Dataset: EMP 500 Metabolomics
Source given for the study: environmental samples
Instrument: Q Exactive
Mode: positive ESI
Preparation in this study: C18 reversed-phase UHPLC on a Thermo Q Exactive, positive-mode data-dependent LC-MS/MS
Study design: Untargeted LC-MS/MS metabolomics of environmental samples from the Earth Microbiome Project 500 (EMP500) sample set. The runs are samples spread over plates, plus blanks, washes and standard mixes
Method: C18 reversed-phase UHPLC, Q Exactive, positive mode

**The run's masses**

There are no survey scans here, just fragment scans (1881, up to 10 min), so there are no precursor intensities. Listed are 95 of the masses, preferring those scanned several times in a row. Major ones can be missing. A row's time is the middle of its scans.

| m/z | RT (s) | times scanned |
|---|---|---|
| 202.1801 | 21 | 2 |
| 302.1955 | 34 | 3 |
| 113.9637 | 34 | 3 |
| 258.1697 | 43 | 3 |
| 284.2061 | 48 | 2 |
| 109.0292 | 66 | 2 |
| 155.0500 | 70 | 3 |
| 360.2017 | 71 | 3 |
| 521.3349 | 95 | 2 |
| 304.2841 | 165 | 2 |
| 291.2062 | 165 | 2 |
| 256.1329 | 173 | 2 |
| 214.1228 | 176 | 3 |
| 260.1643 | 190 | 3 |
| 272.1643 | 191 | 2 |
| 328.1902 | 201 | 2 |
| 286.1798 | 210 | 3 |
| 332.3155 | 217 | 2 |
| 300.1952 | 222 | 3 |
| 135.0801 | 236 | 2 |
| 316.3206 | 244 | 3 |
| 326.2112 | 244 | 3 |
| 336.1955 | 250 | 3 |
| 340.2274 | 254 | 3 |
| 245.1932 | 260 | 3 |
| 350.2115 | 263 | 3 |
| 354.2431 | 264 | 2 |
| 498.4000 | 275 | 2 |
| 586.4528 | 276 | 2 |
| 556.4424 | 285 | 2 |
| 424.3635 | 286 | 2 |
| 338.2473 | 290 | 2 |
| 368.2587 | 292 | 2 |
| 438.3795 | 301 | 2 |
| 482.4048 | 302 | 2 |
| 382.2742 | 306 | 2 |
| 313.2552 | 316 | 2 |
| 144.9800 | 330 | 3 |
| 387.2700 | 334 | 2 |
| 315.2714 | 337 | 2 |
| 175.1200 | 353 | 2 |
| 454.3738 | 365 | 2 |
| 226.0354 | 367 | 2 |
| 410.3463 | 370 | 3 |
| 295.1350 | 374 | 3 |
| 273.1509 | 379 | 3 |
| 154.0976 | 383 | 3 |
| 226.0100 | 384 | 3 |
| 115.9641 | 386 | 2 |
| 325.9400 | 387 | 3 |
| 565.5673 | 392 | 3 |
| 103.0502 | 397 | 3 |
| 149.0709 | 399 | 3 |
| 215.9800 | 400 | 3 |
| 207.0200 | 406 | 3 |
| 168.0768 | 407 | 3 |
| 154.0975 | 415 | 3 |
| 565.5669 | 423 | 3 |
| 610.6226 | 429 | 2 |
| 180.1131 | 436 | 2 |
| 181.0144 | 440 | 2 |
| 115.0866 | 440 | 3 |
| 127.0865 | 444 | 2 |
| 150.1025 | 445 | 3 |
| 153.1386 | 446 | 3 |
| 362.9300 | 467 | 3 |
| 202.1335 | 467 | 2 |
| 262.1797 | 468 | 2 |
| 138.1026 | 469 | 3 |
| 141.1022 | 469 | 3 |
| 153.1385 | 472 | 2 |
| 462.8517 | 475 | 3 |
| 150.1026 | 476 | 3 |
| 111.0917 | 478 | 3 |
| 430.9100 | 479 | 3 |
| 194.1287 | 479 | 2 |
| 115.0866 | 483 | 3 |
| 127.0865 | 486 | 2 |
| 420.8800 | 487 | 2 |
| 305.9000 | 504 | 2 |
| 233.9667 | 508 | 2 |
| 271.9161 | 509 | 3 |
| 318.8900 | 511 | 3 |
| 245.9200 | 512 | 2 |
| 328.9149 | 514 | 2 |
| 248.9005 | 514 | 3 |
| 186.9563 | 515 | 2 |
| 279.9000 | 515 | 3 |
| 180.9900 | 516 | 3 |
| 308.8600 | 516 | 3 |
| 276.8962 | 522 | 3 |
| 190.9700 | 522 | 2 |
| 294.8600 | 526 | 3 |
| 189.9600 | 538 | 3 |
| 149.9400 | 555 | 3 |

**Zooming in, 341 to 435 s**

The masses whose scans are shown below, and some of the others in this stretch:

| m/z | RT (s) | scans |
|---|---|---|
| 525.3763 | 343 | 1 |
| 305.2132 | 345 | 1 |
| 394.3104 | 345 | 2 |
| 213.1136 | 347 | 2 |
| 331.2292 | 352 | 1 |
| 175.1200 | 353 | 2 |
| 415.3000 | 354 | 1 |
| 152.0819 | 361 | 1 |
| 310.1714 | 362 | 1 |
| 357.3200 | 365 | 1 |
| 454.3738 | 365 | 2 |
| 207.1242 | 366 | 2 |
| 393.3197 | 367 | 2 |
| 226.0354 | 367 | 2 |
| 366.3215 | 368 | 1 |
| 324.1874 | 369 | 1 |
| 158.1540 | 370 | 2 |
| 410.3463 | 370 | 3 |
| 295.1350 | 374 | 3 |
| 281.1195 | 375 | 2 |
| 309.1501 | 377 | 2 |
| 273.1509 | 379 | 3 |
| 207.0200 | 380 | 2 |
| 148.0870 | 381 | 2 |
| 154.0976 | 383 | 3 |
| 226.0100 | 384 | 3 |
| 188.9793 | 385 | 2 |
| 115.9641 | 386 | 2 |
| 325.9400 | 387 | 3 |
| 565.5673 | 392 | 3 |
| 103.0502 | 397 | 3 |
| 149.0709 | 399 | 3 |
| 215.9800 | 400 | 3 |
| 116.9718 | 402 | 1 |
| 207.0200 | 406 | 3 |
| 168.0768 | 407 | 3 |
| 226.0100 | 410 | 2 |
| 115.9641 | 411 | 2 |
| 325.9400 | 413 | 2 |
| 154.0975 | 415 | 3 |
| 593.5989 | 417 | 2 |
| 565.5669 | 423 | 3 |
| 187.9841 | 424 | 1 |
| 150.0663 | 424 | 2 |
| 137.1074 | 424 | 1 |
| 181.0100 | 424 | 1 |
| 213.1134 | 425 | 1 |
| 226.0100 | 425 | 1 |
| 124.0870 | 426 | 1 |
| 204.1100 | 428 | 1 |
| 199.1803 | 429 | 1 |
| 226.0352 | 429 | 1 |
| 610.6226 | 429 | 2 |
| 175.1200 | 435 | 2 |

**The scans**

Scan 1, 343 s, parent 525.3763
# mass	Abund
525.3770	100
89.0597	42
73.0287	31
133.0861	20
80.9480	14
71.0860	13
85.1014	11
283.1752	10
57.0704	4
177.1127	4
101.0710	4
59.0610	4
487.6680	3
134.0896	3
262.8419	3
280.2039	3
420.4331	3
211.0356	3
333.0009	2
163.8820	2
Fragments with one fitting formula: 101.0710 C4H9N2O+, 89.0597 C4H9O2+, 85.1014 C6H13+, 73.0287 C3H5O2+, 71.0860 C5H11+, 59.0610 C2H7N2+, 57.0704 C4H9+. Often a marker: 89.0597 (polyethylene glycol unit); isomers are possible. No formula scored well. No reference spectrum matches.

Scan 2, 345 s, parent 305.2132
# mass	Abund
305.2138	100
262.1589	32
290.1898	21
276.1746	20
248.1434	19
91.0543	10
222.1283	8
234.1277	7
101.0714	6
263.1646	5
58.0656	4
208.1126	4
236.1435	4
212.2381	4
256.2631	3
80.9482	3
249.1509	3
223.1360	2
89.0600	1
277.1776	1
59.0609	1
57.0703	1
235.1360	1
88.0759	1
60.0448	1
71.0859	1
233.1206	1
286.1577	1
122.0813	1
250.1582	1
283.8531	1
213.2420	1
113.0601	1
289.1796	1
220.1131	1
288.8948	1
Fragments with one fitting formula: 101.0714 C4H9N2O+, 91.0543 C7H7+, 58.0656 C3H8N+. Often a marker: 91.0543 (benzyl or tropylium); isomers are possible. No formula scored well. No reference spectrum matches.

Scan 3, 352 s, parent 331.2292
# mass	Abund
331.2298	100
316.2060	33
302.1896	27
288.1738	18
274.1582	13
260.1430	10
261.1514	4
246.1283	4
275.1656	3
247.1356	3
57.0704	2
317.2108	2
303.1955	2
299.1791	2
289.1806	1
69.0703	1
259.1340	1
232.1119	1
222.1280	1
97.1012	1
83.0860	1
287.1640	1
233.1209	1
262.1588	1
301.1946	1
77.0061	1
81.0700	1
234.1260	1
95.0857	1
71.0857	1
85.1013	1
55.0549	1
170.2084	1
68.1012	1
Fragments with one fitting formula: 57.0704 C4H9+. Formula candidates: C18H35O3S+, score 0.09. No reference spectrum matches.

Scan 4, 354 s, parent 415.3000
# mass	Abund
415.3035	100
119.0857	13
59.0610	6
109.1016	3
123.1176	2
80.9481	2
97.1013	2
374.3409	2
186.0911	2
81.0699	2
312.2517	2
Fragments with one fitting formula: 123.1176 C9H15+, 119.0857 C9H11+, 109.1016 C8H13+, 97.1013 C7H13+, 81.0699 C6H9+, 59.0610 C2H7N2+. No formula scored well. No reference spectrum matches.

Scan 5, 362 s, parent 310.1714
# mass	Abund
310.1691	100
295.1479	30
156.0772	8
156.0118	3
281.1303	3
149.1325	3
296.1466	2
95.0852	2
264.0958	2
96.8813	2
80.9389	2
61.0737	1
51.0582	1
Fragments with one fitting formula: 95.0852 C7H11+. No formula scored well. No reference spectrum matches.

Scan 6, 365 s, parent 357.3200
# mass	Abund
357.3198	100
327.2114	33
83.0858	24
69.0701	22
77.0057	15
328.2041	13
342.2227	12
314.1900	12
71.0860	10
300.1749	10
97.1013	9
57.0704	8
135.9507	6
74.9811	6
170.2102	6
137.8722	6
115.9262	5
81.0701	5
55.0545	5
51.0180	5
Fragments with one fitting formula: 97.1013 C7H13+, 83.0858 C6H11+, 81.0701 C6H9+, 71.0860 C5H11+, 69.0701 C5H9+, 57.0704 C4H9+, 55.0545 C4H7+. No formula scored well. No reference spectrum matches.

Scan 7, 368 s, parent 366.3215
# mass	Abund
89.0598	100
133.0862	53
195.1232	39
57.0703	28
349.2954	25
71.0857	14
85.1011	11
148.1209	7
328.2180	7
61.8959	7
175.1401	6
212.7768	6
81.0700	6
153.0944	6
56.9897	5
C19H44NO5+; most likely C19H40O5 as [M+NH4]+. No structure assigned. Class: Organooxygen compounds.
Assigned peaks:
  57.0703 = C4H9+
  71.0857 = C5H11+
  81.0700 = C6H9+
  85.1011 = C6H13+
  195.1232 = C8H19O5+
  349.2954 = C19H41O5+ loss of NH3
Ranked candidates for C19H40O5 [M+NH4]+:
  2-[2-[2-(2-undecoxyethoxy)ethoxy]ethoxy]ethanol, CCCCCCCCCCCOCCOCCOCCOCCO, p=0.49
  other, p=0.51

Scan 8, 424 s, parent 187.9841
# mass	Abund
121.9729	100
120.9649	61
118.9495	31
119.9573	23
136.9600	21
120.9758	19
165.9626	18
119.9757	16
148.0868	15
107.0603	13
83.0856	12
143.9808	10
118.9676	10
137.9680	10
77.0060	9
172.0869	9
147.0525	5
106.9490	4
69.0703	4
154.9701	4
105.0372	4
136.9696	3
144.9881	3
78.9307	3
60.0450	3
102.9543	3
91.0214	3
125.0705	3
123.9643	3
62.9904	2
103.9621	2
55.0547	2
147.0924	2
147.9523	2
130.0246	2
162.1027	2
Likely inorganic or metal-containing ion.

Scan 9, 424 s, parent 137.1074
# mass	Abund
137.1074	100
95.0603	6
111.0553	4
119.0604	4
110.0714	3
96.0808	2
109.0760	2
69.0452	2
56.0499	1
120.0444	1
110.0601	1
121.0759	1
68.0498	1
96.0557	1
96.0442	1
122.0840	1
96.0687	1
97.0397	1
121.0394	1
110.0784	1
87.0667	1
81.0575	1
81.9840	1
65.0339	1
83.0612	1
The ion is C8H13N2+.

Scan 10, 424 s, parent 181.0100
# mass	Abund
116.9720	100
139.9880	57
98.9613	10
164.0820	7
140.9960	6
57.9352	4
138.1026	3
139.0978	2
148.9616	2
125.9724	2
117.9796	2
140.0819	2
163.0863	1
Likely inorganic or metal-containing ion. This scan alone may not settle the call.

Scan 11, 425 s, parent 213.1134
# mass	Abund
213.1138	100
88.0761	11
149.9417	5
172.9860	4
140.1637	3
Likely inorganic or metal-containing ion. This scan alone may not settle the call.

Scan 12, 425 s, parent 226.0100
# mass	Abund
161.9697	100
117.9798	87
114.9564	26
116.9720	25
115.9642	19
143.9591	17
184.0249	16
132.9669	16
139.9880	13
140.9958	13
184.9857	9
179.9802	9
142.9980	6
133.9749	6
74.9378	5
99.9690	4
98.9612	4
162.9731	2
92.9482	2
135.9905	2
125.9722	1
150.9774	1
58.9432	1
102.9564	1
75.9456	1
Likely inorganic or metal-containing ion.

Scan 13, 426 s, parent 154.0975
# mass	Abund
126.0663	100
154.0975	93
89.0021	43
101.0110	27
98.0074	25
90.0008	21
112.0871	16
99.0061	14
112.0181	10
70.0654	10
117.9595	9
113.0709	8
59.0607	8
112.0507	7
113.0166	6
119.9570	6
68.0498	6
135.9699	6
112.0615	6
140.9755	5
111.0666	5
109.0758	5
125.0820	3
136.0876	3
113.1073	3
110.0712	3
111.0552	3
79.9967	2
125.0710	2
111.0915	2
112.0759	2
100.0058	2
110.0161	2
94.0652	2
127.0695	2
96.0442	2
C7H12N3O+; most likely C7H11N3O as [M+H]+. No structure assigned.

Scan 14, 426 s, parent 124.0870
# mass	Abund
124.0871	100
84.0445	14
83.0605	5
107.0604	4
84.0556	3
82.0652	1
The ion is C6H10N3+.

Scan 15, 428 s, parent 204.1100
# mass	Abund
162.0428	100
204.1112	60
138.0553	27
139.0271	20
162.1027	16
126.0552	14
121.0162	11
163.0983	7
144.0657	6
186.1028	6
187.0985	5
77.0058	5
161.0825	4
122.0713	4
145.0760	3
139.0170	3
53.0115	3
Fragments with one fitting formula: 144.0657 C6H10NO3+. No formula scored well. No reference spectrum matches.

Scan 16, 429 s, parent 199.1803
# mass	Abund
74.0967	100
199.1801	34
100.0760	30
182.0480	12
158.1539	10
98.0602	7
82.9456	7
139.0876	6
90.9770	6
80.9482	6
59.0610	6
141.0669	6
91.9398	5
C11H23N2O+; most likely C11H22N2O as [M+H]+. No structure assigned.
Assigned peaks:
  59.0610 = C2H7N2+
  74.0967 = C4H12N+
  98.0602 = C5H8NO+
  100.0760 = C5H10NO+ loss of C6H13N
  158.1539 = C9H20NO+ loss of C2H3N
  199.1801 = C11H23N2O+ (precursor)
Ranked candidates for C11H22N2O [M+H]+:
  3-cyclohexyl-1,1-diethylurea, CCN(CC)C(=O)NC1CCCCC1, p=0.36
  other, p=0.64

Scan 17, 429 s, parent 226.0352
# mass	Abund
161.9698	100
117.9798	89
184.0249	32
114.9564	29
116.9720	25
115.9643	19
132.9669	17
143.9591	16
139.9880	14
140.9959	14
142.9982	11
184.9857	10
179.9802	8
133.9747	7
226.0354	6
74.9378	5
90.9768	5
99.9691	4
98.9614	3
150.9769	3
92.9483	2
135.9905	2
Likely inorganic or metal-containing ion.

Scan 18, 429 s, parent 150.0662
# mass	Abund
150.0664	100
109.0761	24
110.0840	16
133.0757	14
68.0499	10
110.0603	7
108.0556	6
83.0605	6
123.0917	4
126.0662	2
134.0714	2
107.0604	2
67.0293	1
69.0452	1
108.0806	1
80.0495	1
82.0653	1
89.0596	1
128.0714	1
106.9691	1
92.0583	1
Best ion formula, uncertain: C7H8N3O+.

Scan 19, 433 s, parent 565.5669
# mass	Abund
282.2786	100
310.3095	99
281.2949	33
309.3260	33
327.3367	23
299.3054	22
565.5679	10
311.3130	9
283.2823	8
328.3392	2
Likely N-[2-(hexadecanoylamino)ethyl]octadecanamide, CCCCCCCCCCCCCCCCCC(=O)NCCNC(=O)CCCCCCCCCCCCCCC or a close isomer (C36H72N2O2, [M+H]+). Class: Fatty Acyls.
Assigned peaks:
  281.2949 = C18H37N2+
  282.2786 = C18H36NO+
  299.3054 = C18H39N2O+
  309.3260 = C20H41N2+
  310.3095 = C20H40NO+
  327.3367 = C20H43N2O+
  565.5679 = C36H73N2O2+ (precursor)

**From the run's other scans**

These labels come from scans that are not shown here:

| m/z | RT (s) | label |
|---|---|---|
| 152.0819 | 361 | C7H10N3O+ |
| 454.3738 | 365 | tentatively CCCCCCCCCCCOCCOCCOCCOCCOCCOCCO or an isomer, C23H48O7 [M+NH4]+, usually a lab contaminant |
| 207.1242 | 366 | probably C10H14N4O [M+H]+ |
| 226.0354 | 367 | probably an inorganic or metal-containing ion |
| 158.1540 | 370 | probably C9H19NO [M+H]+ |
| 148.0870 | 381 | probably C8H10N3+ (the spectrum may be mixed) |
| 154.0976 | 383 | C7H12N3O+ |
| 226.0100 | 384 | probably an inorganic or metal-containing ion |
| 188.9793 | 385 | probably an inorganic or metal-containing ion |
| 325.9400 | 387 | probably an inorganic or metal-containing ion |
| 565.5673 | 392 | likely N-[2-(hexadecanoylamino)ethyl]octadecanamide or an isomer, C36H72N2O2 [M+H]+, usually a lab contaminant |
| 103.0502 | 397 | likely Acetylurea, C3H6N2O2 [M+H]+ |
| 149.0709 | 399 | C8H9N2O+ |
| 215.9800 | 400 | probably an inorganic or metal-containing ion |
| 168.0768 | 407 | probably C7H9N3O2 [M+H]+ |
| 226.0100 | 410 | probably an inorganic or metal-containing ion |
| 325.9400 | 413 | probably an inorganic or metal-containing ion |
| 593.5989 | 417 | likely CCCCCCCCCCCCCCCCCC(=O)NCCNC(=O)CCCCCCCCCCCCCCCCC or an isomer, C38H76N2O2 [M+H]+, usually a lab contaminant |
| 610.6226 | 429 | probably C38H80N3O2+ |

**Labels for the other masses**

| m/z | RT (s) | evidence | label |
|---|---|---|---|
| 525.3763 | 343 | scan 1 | unlabelled |
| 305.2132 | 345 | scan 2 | unlabelled |
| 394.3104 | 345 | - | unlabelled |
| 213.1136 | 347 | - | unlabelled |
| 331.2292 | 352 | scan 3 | unlabelled |
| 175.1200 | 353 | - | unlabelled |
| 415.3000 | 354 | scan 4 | unlabelled |
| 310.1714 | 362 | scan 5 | unlabelled |
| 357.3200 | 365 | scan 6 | unlabelled |
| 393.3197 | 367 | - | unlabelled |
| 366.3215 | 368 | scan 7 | probably C19H40O5 [M+NH4]+ |
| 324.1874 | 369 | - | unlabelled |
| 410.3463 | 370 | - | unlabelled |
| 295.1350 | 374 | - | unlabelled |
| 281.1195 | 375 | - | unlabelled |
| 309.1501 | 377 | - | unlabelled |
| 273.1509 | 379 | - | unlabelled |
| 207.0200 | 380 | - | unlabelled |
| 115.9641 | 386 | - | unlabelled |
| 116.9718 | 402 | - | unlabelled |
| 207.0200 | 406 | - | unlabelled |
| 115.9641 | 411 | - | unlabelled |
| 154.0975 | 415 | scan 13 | probably C7H11N3O [M+H]+ |
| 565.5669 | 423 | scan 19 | likely N-[2-(hexadecanoylamino)ethyl]octadecanamide or an isomer, C36H72N2O2 [M+H]+, usually a lab contaminant |
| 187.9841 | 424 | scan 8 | probably an inorganic or metal-containing ion |
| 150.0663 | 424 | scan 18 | tentatively C7H8N3O+ |
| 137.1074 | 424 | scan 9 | probably C8H13N2+ |
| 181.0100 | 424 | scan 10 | probably an inorganic or metal-containing ion |
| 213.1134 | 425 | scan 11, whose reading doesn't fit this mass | unlabelled |
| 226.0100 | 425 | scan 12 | probably an inorganic or metal-containing ion |
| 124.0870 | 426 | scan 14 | probably C6H10N3+ |
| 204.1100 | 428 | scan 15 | unlabelled |
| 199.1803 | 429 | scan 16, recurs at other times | probably C11H22N2O [M+H]+ (perhaps background, or a peak's tail) |
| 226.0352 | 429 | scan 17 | probably an inorganic or metal-containing ion |
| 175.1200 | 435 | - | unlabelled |